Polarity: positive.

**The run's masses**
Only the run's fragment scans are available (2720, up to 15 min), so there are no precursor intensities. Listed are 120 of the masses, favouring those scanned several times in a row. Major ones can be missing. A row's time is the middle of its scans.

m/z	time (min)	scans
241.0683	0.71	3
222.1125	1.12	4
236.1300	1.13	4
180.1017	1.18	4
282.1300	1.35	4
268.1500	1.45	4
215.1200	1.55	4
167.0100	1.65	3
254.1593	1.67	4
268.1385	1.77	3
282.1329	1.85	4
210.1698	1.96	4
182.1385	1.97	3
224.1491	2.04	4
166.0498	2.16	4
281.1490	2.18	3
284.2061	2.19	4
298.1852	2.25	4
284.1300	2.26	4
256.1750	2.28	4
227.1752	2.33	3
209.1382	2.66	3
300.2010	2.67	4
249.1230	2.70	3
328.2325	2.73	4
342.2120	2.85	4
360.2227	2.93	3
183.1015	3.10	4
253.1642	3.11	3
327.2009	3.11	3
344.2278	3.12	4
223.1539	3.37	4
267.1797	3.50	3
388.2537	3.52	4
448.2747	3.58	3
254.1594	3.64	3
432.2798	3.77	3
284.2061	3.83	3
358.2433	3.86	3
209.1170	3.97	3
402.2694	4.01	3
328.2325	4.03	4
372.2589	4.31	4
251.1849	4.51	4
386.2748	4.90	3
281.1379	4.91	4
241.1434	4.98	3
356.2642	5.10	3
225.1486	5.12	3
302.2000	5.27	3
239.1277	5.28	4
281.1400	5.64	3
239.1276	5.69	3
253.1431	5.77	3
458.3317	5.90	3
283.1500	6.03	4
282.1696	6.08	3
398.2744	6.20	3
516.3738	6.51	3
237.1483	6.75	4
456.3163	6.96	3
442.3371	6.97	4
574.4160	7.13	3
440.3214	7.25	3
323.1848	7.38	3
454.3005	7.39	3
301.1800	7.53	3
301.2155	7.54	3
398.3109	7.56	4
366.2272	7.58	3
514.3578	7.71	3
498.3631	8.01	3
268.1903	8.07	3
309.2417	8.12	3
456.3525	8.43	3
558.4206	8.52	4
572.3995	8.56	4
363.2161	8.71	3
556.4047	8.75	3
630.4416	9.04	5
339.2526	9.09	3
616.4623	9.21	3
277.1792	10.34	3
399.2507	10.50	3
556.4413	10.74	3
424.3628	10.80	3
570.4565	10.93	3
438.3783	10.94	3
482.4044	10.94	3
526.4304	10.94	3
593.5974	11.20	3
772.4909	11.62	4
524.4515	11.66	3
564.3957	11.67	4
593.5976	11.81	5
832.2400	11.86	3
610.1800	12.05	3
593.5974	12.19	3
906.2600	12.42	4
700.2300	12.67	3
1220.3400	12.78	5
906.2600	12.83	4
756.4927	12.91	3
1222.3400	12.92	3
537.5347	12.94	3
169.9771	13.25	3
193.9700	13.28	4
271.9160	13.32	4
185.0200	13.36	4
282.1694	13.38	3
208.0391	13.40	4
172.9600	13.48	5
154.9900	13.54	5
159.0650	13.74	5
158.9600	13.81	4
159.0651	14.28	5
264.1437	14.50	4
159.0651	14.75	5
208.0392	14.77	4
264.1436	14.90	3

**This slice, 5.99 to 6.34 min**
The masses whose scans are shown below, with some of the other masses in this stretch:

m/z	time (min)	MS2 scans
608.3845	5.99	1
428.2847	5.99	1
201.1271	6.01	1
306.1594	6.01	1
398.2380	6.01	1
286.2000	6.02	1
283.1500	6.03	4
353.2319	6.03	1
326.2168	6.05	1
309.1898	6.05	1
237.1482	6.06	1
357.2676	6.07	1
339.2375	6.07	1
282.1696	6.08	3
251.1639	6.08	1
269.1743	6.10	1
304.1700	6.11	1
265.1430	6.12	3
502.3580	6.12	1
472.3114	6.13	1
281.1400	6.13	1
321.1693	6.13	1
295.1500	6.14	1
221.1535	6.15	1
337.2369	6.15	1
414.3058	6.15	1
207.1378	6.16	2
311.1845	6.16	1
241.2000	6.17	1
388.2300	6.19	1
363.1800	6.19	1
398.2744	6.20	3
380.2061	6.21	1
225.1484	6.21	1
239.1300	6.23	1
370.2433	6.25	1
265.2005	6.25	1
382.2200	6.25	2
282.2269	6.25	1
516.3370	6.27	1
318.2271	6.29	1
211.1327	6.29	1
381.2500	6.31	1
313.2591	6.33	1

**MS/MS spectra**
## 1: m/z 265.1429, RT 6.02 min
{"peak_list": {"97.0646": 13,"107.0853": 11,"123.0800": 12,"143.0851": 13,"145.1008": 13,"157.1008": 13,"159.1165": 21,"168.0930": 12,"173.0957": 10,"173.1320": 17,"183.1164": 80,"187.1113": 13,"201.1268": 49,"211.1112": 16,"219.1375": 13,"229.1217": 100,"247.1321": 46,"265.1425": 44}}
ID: Ion formula C15H21O4+; adduct and structure open. Confidence 1.00. Likely class: Prenol lipids.
Peaks: 97.0646: C6H9O+; 107.0853: C8H11+; 123.0800: C8H11O+; 143.0851: C11H11+; 157.1008: C12H13+; 168.0930: C13H12+•; 173.0957: C12H13O+ (C3H8O3 lost); 173.1320: C13H17+ (C2H4O4 lost); 183.1164: C14H15+; 187.1113: C13H15O+ (C2H6O3 lost); 201.1268: C14H17O+ (CH2O2 + H2O lost); 211.1112: C15H15O+ (3 H2O lost); 219.1375: C14H19O2+ (CH2O2 lost); 229.1217: C15H17O2+ (2 H2O lost); 247.1321: C15H19O3+ (H2O lost); 265.1425: precursor

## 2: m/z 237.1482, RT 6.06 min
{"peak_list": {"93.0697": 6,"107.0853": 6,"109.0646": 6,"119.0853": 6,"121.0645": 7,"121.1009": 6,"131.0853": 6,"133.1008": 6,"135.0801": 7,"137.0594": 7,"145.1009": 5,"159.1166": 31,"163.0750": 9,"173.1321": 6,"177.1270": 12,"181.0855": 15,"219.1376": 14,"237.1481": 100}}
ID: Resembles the [M+H]+ spectrum of parthenolide (C=C1C(=O)OC2C1CCC(C)=CCCC1(C)OC21, m/z 249.1485); the precursor differs by -C. Formula C14H20O3, [M+H]+. Treat the relationship as a lead only.
Peaks: 93.0697: C7H9+; 107.0853: C8H11+; 109.0646: C7H9O+; 119.0853: C9H11+; 121.0645: C8H9O+; 131.0853: C10H11+; 135.0801: C9H11O+; 137.0594: C8H9O2+; 163.0750: C10H11O2+ (C4H10O lost); 173.1321: C13H17+ (CH2O2 + H2O lost); 177.1270: C12H17O+ (C2H4O2 lost); 219.1376: C14H19O2+ (H2O lost); 237.1481: precursor

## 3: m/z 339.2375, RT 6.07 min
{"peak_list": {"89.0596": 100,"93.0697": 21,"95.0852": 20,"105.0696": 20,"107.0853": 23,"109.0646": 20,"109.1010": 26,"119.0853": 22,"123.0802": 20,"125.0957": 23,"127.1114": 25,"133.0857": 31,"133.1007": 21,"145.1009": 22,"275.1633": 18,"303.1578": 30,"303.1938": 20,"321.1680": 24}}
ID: Likely formula C16H34O7 ([M+H]+, ion C16H35O7+). Confidence 0.96. Likely class: Organooxygen compounds.
Ranked candidates for C16H34O7 [M+H]+: CCCCOCCOCCOCCOCCOCCOCCO: 20%; other: 80%
Peaks: 89.0596: C4H9O2+; 93.0697: C7H9+; 95.0852: C7H11+; 105.0696: C8H9+; 107.0853: C8H11+; 109.0646: C7H9O+; 109.1010: C8H13+; 119.0853: C9H11+; 123.0802: C8H11O+; 125.0957: C8H13O+; 127.1114: C8H15O+

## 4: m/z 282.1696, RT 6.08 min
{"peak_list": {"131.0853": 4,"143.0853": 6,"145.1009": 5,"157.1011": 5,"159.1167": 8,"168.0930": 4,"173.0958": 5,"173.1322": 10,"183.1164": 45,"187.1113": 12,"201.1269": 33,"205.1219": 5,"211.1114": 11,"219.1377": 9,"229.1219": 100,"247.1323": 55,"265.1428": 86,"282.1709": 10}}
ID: Likely formula C15H20O4 ([M+NH4]+, ion C15H24NO4+). Confidence 0.99. Likely class: Prenol lipids.
Peaks: 143.0853: C11H11+; 157.1011: C12H13+; 173.0958: C12H13O+; 173.1322: C13H17+; 183.1164: C14H15+; 187.1113: C13H15O+; 201.1269: C14H17O+; 205.1219: C13H17O2+ (C2H7NO2 lost); 211.1114: C15H15O+; 219.1377: C14H19O2+ (CH5NO2 lost); 229.1219: C15H17O2+ (2 H2O + NH3 lost); 247.1323: C15H19O3+ (H2O + NH3 lost); 265.1428: C15H21O4+ (NH3 lost); 282.1709: precursor

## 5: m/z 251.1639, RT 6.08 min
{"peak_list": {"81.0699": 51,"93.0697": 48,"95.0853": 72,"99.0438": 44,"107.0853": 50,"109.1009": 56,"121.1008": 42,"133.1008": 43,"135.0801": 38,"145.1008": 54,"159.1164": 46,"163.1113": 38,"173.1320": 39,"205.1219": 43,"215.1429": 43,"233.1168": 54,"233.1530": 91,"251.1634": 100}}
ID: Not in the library, but it fragments like Damsin (C=C1C(=O)OC2C1CCC(C)C1CCC(=O)C12C) offset by +2.0157 = +H2. So [M+H]+ of C15H22O3. The formula is firmer than the structure.
Peaks: 81.0699: C6H9+; 93.0697: C7H9+; 95.0853: C7H11+; 107.0853: C8H11+; 109.1009: C8H13+; 135.0801: C9H11O+; 163.1113: C11H15O+ (C4H8O2 lost); 173.1320: C13H17+ (C2H6O3 lost); 215.1429: C15H19O+ (2 H2O lost); 233.1530: C15H21O2+ (H2O lost); 251.1634: precursor

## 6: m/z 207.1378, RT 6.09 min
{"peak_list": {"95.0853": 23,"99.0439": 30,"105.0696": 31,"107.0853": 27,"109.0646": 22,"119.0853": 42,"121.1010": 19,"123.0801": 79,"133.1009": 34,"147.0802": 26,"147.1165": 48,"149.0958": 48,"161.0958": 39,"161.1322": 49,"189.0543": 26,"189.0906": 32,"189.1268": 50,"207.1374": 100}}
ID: Ion formula C13H19O2+; adduct and structure open. Confidence 1.00.
Ranked candidates for C13H18O2 [M+H]+: 4-Oxo-b-ionone, CC(=O)C=CC1=C(C)C(=O)CCC1(C)C: 7%; 3,5,5-trimethyl-4-[(E)-3-oxobut-1-enyl]cyclohex-2-en-1-one, CC(=O)C=CC1C(C)=CC(=O)CC1(C)C: 5%; CC1=CCC2(O1)C(C)=CC(=O)CC2(C)C: 5%; other: 83%
Peaks: 95.0853: C7H11+; 99.0439: C5H7O2+; 105.0696: C8H9+; 107.0853: C8H11+; 109.0646: C7H9O+ (C6H10O lost); 119.0853: C9H11+ (C4H8O2 lost); 123.0801: C8H11O+ (C5H8O lost); 147.0802: C10H11O+ (C3H8O lost); 147.1165: C11H15+ (C2H4O2 lost); 149.0958: C10H13O+ (C3H6O lost); 161.0958: C11H13O+ (C2H6O lost); 161.1322: C12H17+ (CH2O2 lost); 189.1268: C13H17O+ (H2O lost); 207.1374: precursor

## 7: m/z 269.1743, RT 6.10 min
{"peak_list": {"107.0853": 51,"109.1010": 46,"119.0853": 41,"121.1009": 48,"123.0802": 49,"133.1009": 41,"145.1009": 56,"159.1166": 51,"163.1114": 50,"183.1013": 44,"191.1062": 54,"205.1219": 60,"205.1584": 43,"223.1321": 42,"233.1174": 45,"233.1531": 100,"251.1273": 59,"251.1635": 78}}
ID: Ion formula C15H25O4+; adduct and structure open. Confidence 1.00.
Peaks: 107.0853: C8H11+; 109.1010: C8H13+; 119.0853: C9H11+; 123.0802: C8H11O+; 163.1114: C11H15O+; 183.1013: C10H15O3+ (C5H10O lost); 191.1062: C12H15O2+; 205.1219: C13H17O2+; 205.1584: C14H21O+ (CH2O2 + H2O lost); 223.1321: C13H19O3+ (C2H6O lost); 233.1531: C15H21O2+ (2 H2O lost); 251.1635: C15H23O3+ (H2O lost)

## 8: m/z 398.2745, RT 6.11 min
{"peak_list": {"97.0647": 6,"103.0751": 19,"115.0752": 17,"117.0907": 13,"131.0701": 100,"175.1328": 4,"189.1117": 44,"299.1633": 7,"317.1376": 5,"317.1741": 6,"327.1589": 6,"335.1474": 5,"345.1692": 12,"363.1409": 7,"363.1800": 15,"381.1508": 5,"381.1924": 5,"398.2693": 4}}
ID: Likely formula C18H36O8 ([M+NH4]+, ion C18H40NO8+). A better scan would help confirm this. Confidence 0.77.
Peaks: 97.0647: C6H9O+; 103.0751: C5H11O2+; 115.0752: C6H11O2+; 117.0907: C6H13O2+; 131.0701: C6H11O3+; 175.1328: C9H19O3+; 189.1117: C9H17O4+; 398.2693: precursor

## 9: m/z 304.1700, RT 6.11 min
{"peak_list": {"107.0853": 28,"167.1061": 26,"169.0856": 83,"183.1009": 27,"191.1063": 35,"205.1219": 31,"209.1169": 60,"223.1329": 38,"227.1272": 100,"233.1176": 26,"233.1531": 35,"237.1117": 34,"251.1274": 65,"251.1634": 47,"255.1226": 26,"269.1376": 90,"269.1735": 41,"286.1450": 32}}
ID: Small ions: 169.0856 C9H13O3+, 107.0853 C8H11+. No confident formula. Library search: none.

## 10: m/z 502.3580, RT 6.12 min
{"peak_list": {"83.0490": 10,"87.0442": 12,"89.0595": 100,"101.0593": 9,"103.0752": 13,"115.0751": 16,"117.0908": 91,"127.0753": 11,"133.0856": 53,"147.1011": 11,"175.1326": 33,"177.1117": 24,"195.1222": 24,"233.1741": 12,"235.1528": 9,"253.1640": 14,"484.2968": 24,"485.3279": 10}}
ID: Likely formula C23H48O10 ([M+NH4]+, ion C23H52NO10+). Confidence 0.98. Likely class: Organooxygen compounds.
Ranked candidates for C23H48O10 [M+NH4]+: CC(CO)OCC(C)OCC(C)OCC(C)OCC(C)OCCOCCOCCOCCO (in silico): 13%; other: 87%
Peaks: 83.0490: C5H7O+; 87.0442: C4H7O2+; 89.0595: C4H9O2+; 101.0593: C5H9O2+; 103.0752: C5H11O2+; 115.0751: C6H11O2+; 117.0908: C6H13O2+; 127.0753: C7H11O2+; 147.1011: C7H15O3+; 175.1326: C9H19O3+; 177.1117: C8H17O4+; 195.1222: C8H19O5+; 233.1741: C12H25O4+; 235.1528: C11H23O5+; 253.1640: C11H25O6+

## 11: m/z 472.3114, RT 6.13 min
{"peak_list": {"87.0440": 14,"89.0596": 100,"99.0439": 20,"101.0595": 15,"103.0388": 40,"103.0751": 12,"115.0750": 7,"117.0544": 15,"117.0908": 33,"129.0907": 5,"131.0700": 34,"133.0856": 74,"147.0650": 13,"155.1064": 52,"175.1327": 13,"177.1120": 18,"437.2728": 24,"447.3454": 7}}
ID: Likely formula C21H42O10 ([M+NH4]+, ion C21H46NO10+). Confidence 0.97.
Ranked candidates for C21H42O10 [M+NH4]+: C=CCOCCOCCOCCOCCOCCOCCOCCOCCOCCO: 28%; CCCCOC(=O)CCOCCOCCOCCOCCOCCOCCOCCO: 6%; other: 66%
Peaks: 87.0440: C4H7O2+; 89.0596: C4H9O2+; 99.0439: C5H7O2+; 101.0595: C5H9O2+; 103.0388: C4H7O3+; 103.0751: C5H11O2+; 115.0750: C6H11O2+; 117.0544: C5H9O3+; 117.0908: C6H13O2+; 129.0907: C7H13O2+; 131.0700: C6H11O3+; 147.0650: C6H11O4+; 155.1064: C9H15O2+; 175.1327: C9H19O3+; 177.1120: C8H17O4+; 437.2728: C21H41O9+ (H2O + NH3 lost)

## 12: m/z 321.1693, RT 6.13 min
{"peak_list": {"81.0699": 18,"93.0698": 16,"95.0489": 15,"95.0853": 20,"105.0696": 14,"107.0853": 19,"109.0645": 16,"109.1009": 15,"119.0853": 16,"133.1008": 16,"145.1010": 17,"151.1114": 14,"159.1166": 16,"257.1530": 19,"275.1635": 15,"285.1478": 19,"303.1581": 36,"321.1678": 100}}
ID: Ion formula C18H25O5+; adduct and structure open. Confidence 0.98.
Peaks: 81.0699: C6H9+; 93.0698: C7H9+; 95.0489: C6H7O+; 95.0853: C7H11+; 105.0696: C8H9+; 107.0853: C8H11+; 109.0645: C7H9O+; 109.1009: C8H13+; 119.0853: C9H11+; 151.1114: C10H15O+; 257.1530: C17H21O2+ (CH2O2 + H2O lost); 275.1635: C17H23O3+ (CH2O2 lost); 285.1478: C18H21O3+ (2 H2O lost); 303.1581: C18H23O4+ (H2O lost); 321.1678: precursor

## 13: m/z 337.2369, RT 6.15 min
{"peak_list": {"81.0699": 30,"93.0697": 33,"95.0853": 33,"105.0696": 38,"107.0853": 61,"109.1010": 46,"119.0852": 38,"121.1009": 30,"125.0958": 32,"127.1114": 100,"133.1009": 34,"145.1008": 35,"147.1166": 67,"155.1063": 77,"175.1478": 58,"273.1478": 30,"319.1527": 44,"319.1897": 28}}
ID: Ion formula C20H33O4+; adduct and structure open. Confidence 1.00.
Peaks: 81.0699: C6H9+; 93.0697: C7H9+; 95.0853: C7H11+; 105.0696: C8H9+; 107.0853: C8H11+; 109.1010: C8H13+; 119.0852: C9H11+; 125.0958: C8H13O+; 127.1114: C8H15O+; 147.1166: C11H15+; 155.1063: C9H15O2+; 175.1478: C13H19+

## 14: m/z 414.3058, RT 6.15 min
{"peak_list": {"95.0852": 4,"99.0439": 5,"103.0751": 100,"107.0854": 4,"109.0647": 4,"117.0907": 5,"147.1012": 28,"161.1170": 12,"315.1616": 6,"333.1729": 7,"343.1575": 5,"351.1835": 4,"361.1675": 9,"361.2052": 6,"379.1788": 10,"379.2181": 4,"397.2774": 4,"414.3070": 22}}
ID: Tentative composition C19H44NO8+. This spectrum alone may not be enough to confirm it. Confidence 0.55.
Peaks: 95.0852: C7H11+; 99.0439: C5H7O2+; 103.0751: C5H11O2+; 117.0907: C6H13O2+; 147.1012: C7H15O3+; 161.1170: C8H17O3+; 414.3070: precursor

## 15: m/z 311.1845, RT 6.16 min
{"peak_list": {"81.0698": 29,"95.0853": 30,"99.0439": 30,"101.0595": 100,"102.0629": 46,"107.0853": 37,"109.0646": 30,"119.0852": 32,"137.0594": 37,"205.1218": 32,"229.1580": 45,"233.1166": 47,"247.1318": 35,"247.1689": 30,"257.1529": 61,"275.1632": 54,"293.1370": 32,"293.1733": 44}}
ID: Ion formula C17H27O5+; adduct and structure open. Confidence 0.98.
Peaks: 81.0698: C6H9+; 95.0853: C7H11+; 99.0439: C5H7O2+; 101.0595: C5H9O2+; 107.0853: C8H11+; 109.0646: C7H9O+; 119.0852: C9H11+; 137.0594: C8H9O2+; 205.1218: C13H17O2+; 229.1580: C16H21O+; 233.1166: C14H17O3+; 247.1318: C15H19O3+; 247.1689: C16H23O2+ (CH2O2 + H2O lost); 257.1529: C17H21O2+ (3 H2O lost); 275.1632: C17H23O3+ (2 H2O lost); 293.1733: C17H25O4+ (H2O lost)

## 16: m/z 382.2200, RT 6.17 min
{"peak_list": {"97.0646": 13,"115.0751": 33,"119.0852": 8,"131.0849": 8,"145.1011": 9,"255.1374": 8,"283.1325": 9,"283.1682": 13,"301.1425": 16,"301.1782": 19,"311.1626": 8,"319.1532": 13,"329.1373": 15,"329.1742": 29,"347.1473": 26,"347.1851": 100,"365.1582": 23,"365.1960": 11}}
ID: Likely formula C20H28O6 ([M+NH4]+, ion C20H32NO6+). Confidence 0.95.
Peaks: 97.0646: C6H9O+; 115.0751: C6H11O2+; 119.0852: C9H11+; 131.0849: C10H11+; 255.1374: C17H19O2+; 283.1325: C18H19O3+; 283.1682: C19H23O2+; 301.1425: C18H21O4+; 301.1782: C19H25O3+; 311.1626: C20H23O3+; 319.1532: C18H23O5+; 329.1742: C20H25O4+ (2 H2O + NH3 lost); 347.1851: C20H27O5+ (H2O + NH3 lost); 365.1960: C20H29O6+ (NH3 lost)

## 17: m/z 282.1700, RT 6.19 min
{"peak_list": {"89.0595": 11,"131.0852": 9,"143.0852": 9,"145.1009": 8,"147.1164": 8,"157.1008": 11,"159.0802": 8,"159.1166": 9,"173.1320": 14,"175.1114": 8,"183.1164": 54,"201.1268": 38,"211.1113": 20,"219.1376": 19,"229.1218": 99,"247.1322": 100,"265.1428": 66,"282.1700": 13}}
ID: Likely formula C15H20O4 ([M+NH4]+, ion C15H24NO4+). Confidence 0.98. Likely class: Prenol lipids.
Peaks: 131.0852: C10H11+; 143.0852: C11H11+; 147.1164: C11H15+; 157.1008: C12H13+; 173.1320: C13H17+; 175.1114: C12H15O+; 183.1164: C14H15+; 201.1268: C14H17O+; 211.1113: C15H15O+; 219.1376: C14H19O2+ (CH5NO2 lost); 229.1218: C15H17O2+ (2 H2O + NH3 lost); 247.1322: C15H19O3+ (H2O + NH3 lost); 265.1428: C15H21O4+ (NH3 lost); 282.1700: precursor

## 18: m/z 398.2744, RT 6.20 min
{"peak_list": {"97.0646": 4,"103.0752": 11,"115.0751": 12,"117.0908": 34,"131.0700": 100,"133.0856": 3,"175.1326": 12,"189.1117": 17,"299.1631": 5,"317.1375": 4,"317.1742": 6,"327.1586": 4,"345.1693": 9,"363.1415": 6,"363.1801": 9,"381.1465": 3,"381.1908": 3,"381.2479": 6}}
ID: Likely formula C18H36O8 ([M+NH4]+, ion C18H40NO8+). Confidence 0.92. Likely class: Organooxygen compounds.
Ranked candidates for C18H36O8 [M+NH4]+: CC(O)COC(C)COC(C)COC(C)COC(C)COC(C)C(=O)O (in silico): 14%; CC(O)COC(C)COC(C)COC(C)C(=O)OC(C)COC(C)CO: 5%; other: 81%
Peaks: 97.0646: C6H9O+; 103.0752: C5H11O2+; 115.0751: C6H11O2+; 117.0908: C6H13O2+; 131.0700: C6H11O3+; 175.1326: C9H19O3+; 189.1117: C9H17O4+; 381.2479: C18H37O8+ (NH3 lost)

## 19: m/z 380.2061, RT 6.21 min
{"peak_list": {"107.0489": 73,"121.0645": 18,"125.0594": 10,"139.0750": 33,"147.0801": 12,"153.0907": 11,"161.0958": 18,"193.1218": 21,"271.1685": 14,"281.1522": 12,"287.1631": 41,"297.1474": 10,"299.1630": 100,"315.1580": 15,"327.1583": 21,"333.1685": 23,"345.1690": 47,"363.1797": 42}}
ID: Likely formula C20H26O6 ([M+NH4]+, ion C20H30NO6+). Confidence 0.99. Likely class: Prenol lipids.
Peaks: 107.0489: C7H7O+; 121.0645: C8H9O+; 125.0594: C7H9O2+; 139.0750: C8H11O2+; 147.0801: C10H11O+; 153.0907: C9H13O2+; 161.0958: C11H13O+; 193.1218: C12H17O2+; 271.1685: C18H23O2+; 281.1522: C19H21O2+; 287.1631: C18H23O3+ (C2H7NO3 lost); 297.1474: C19H21O3+; 299.1630: C19H23O3+; 315.1580: C19H23O4+; 327.1583: C20H23O4+ (2 H2O + NH3 lost); 333.1685: C19H25O5+ (CH5NO lost); 345.1690: C20H25O5+ (H2O + NH3 lost); 363.1797: C20H27O6+ (NH3 lost)

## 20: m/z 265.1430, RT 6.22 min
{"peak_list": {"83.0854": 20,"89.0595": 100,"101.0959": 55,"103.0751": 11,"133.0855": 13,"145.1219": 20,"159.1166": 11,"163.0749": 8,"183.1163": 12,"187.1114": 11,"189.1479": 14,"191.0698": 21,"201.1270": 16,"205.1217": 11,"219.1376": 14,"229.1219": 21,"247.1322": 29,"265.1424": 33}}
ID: Ion formula C15H21O4+; adduct and structure open. Confidence 1.00.
Peaks: 83.0854: C6H11+; 101.0959: C6H13O+; 103.0751: C5H11O2+; 145.1219: C8H17O2+; 163.0749: C10H11O2+; 183.1163: C14H15+; 187.1114: C13H15O+ (C2H6O3 lost); 191.0698: C11H11O3+ (C4H10O lost); 201.1270: C14H17O+ (CH2O2 + H2O lost); 205.1217: C13H17O2+ (C2H4O2 lost); 219.1376: C14H19O2+ (CH2O2 lost); 229.1219: C15H17O2+ (2 H2O lost); 247.1322: C15H19O3+ (H2O lost); 265.1424: precursor

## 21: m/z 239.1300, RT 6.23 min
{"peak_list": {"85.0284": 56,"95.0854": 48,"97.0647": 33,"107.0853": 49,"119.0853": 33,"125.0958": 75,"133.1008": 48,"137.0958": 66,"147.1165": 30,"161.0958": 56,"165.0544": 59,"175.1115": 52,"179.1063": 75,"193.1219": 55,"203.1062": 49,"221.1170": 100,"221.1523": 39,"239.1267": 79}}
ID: Ion formula C13H19O4+; adduct and structure open. Confidence 0.92.
Peaks: 85.0284: C4H5O2+; 95.0854: C7H11+; 97.0647: C6H9O+; 107.0853: C8H11+; 119.0853: C9H11+; 125.0958: C8H13O+; 137.0958: C9H13O+; 147.1165: C11H15+ (C2H4O4 lost); 161.0958: C11H13O+ (C2H6O3 lost); 165.0544: C9H9O3+ (C4H10O lost); 175.1115: C12H15O+ (CH2O2 + H2O lost); 179.1063: C11H15O2+ (C2H4O2 lost); 193.1219: C12H17O2+ (CH2O2 lost); 203.1062: C13H15O2+ (2 H2O lost); 221.1170: C13H17O3+ (H2O lost); 239.1267: precursor

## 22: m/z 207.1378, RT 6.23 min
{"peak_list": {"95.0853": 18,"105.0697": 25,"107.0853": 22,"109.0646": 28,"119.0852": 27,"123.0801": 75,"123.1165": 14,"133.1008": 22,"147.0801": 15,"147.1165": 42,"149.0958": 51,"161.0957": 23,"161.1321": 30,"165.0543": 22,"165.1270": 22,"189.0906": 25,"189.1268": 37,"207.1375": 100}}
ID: Ion formula C13H19O2+; adduct and structure open. Confidence 1.00.
Ranked candidates for C13H18O2 [M+H]+: 4-Oxo-b-ionone, CC(=O)C=CC1=C(C)C(=O)CCC1(C)C: 7%; 3,5,5-trimethyl-4-[(E)-3-oxobut-1-enyl]cyclohex-2-en-1-one, CC(=O)C=CC1C(C)=CC(=O)CC1(C)C: 5%; CC1=CCC2(O1)C(C)=CC(=O)CC2(C)C: 5%; other: 83%
Peaks: 95.0853: C7H11+; 105.0697: C8H9+; 107.0853: C8H11+; 109.0646: C7H9O+ (C6H10O lost); 119.0852: C9H11+ (C4H8O2 lost); 123.0801: C8H11O+ (C5H8O lost); 123.1165: C9H15+ (C4H4O2 lost); 147.0801: C10H11O+ (C3H8O lost); 147.1165: C11H15+ (C2H4O2 lost); 149.0958: C10H13O+ (C3H6O lost); 161.0957: C11H13O+ (C2H6O lost); 161.1321: C12H17+ (CH2O2 lost); 165.1270: C11H17O+ (C2H2O lost); 189.1268: C13H17O+ (H2O lost); 207.1375: precursor

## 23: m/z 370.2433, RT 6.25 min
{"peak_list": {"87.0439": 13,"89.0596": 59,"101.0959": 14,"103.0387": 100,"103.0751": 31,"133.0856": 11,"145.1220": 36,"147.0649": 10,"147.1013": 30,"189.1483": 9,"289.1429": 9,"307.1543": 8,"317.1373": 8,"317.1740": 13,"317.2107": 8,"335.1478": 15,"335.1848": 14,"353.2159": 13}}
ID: Likely formula C16H32O8 ([M+NH4]+, ion C16H36NO8+). Confidence 0.95.
Ranked candidates for C16H32O8 [M+NH4]+: CCCCOCCOCCOCCOCCOCCOCC(=O)O: 43%; other: 57%
Peaks: 87.0439: C4H7O2+; 89.0596: C4H9O2+; 101.0959: C6H13O+; 103.0387: C4H7O3+; 103.0751: C5H11O2+; 145.1220: C8H17O2+; 147.0649: C6H11O4+; 147.1013: C7H15O3+; 189.1483: C10H21O3+; 353.2159: C16H33O8+ (NH3 lost)

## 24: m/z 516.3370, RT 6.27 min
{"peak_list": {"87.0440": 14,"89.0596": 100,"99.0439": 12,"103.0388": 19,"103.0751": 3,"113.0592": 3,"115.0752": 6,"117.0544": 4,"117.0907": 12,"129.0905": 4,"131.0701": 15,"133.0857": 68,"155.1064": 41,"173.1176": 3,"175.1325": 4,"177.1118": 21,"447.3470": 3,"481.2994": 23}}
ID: Likely formula C23H46O11 ([M+NH4]+, ion C23H50NO11+). Confidence 0.92.
Peaks: 87.0440: C4H7O2+; 89.0596: C4H9O2+; 99.0439: C5H7O2+; 103.0388: C4H7O3+; 115.0752: C6H11O2+; 117.0544: C5H9O3+; 117.0907: C6H13O2+; 129.0905: C7H13O2+; 131.0701: C6H11O3+; 155.1064: C9H15O2+; 177.1118: C8H17O4+; 481.2994: C23H45O10+ (H2O + NH3 lost)

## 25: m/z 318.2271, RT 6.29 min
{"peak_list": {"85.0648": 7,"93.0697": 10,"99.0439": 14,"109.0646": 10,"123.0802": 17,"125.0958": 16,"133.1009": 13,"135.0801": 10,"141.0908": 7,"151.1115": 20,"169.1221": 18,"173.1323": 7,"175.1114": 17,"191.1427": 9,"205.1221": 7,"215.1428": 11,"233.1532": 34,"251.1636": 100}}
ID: Likely formula C16H28O5 ([M+NH4]+, ion C16H32NO5+). Confidence 0.90.
Peaks: 85.0648: C5H9O+; 93.0697: C7H9+; 99.0439: C5H7O2+; 109.0646: C7H9O+; 123.0802: C8H11O+; 125.0958: C8H13O+; 135.0801: C9H11O+; 141.0908: C8H13O2+; 151.1115: C10H15O+; 169.1221: C10H17O2+; 173.1323: C13H17+; 191.1427: C13H19O+; 205.1221: C13H17O2+; 215.1428: C15H19O+; 233.1532: C15H21O2+; 251.1636: C15H23O3+

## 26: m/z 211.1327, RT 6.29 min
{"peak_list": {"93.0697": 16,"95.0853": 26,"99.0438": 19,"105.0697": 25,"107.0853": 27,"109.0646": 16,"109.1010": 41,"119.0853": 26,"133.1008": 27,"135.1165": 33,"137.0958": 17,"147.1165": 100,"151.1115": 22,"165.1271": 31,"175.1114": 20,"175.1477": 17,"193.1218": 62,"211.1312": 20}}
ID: Ion formula C12H19O3+; adduct and structure open. Confidence 1.00.
Peaks: 93.0697: C7H9+; 95.0853: C7H11+; 99.0438: C5H7O2+; 105.0697: C8H9+; 107.0853: C8H11+; 109.0646: C7H9O+; 109.1010: C8H13+; 119.0853: C9H11+ (C3H8O3 lost); 135.1165: C10H15+ (C2H4O3 lost); 137.0958: C9H13O+ (C3H6O2 lost); 147.1165: C11H15+ (CH2O2 + H2O lost); 151.1115: C10H15O+ (C2H4O2 lost); 165.1271: C11H17O+ (CH2O2 lost); 175.1114: C12H15O+ (2 H2O lost); 193.1218: C12H17O2+ (H2O lost); 211.1312: precursor

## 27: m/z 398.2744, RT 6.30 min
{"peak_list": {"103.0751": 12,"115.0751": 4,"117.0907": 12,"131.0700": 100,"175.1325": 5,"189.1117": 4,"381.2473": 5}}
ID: Likely formula C18H36O8 ([M+NH4]+, ion C18H40NO8+). Confidence 0.97. Likely class: Organooxygen compounds.
Ranked candidates for C18H36O8 [M+NH4]+: CC(O)COC(C)COC(C)COC(C)COC(C)COC(C)C(=O)O (in silico): 14%; CC(O)COC(C)COC(C)COC(C)C(=O)OC(C)COC(C)CO: 5%; other: 81%
Peaks: 103.0751: C5H11O2+; 117.0907: C6H13O2+; 131.0700: C6H11O3+; 175.1325: C9H19O3+; 189.1117: C9H17O4+; 381.2473: C18H37O8+ (NH3 lost)

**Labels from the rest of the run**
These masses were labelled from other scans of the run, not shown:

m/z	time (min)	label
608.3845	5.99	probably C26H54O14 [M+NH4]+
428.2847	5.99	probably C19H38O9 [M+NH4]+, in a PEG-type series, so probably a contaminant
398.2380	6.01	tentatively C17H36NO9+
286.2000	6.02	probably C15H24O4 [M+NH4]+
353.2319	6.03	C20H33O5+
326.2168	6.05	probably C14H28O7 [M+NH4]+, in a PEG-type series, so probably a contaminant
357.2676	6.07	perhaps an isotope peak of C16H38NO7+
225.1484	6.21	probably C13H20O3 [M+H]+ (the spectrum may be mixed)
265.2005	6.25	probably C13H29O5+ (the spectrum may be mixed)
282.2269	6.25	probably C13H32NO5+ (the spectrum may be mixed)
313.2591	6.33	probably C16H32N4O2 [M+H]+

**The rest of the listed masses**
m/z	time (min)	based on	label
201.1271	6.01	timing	probably [M+H-2H2O]+ of the molecule that gives 237.1482 (C14H20O3)
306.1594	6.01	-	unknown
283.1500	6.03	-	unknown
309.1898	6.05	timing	probably [M+H]+ of the molecule that gives 326.2168 (C14H28O7), in a PEG-type series, so probably a contaminant
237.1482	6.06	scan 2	probably C14H20O3 [M+H]+
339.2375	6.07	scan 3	probably C16H34O7 [M+H]+
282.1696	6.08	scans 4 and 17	probably C15H20O4 [M+NH4]+
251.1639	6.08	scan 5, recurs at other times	probably C15H22O3 [M+H]+ (perhaps background, or a peak's tail)
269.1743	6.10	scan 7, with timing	probably [M+H]+ of the molecule that gives 286.2000 (C15H24O4)
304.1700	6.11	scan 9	unknown
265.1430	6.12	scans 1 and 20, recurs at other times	C15H21O4+ (perhaps background, or a peak's tail)
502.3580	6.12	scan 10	probably C23H48O10 [M+NH4]+, in a PEG-type series, so probably a contaminant
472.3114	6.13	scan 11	probably C21H42O10 [M+NH4]+, in a PEG-type series, so probably a contaminant
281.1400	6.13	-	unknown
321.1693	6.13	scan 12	C18H25O5+
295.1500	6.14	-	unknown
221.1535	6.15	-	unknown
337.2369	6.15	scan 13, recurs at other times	C20H33O4+ (perhaps background, or a peak's tail)
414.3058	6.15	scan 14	tentatively C19H44NO8+, in a PEG-type series, so probably a contaminant
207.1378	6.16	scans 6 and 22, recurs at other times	C13H19O2+ (perhaps background, or a peak's tail)
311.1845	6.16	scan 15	C17H27O5+
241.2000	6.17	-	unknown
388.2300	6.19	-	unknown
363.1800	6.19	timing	probably [M+H]+ of the molecule that gives 380.2061 (C20H26O6)
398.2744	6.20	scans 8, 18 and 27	probably C18H36O8 [M+NH4]+
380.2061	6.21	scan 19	probably C20H26O6 [M+NH4]+
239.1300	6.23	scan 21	C13H19O4+
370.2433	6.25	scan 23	probably C16H32O8 [M+NH4]+, in a PEG-type series, so probably a contaminant
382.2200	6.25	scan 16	probably C20H28O6 [M+NH4]+
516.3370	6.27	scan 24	probably C23H46O11 [M+NH4]+, in a PEG-type series, so probably a contaminant
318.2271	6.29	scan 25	probably C16H28O5 [M+NH4]+
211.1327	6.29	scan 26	C12H19O3+
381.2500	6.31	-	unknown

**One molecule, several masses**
- At 6.02 min, 2 masses probably come from one molecule, C15H24O4: 286.2000 [M+NH4]+ and 269.1743 [M+H]+.
- At 6.05 min, 2 masses probably come from one molecule, C14H28O7, in a PEG-type series, so probably a contaminant: 326.2168 [M+NH4]+ and 309.1898 [M+H]+.
- At 6.06 min, 2 masses probably come from one molecule, C14H20O3: 237.1482 [M+H]+ and 201.1271 [M+H-2H2O]+.
- At 6.21 min, 2 masses probably come from one molecule, C20H26O6: 380.2061 [M+NH4]+ and 363.1800 [M+H]+.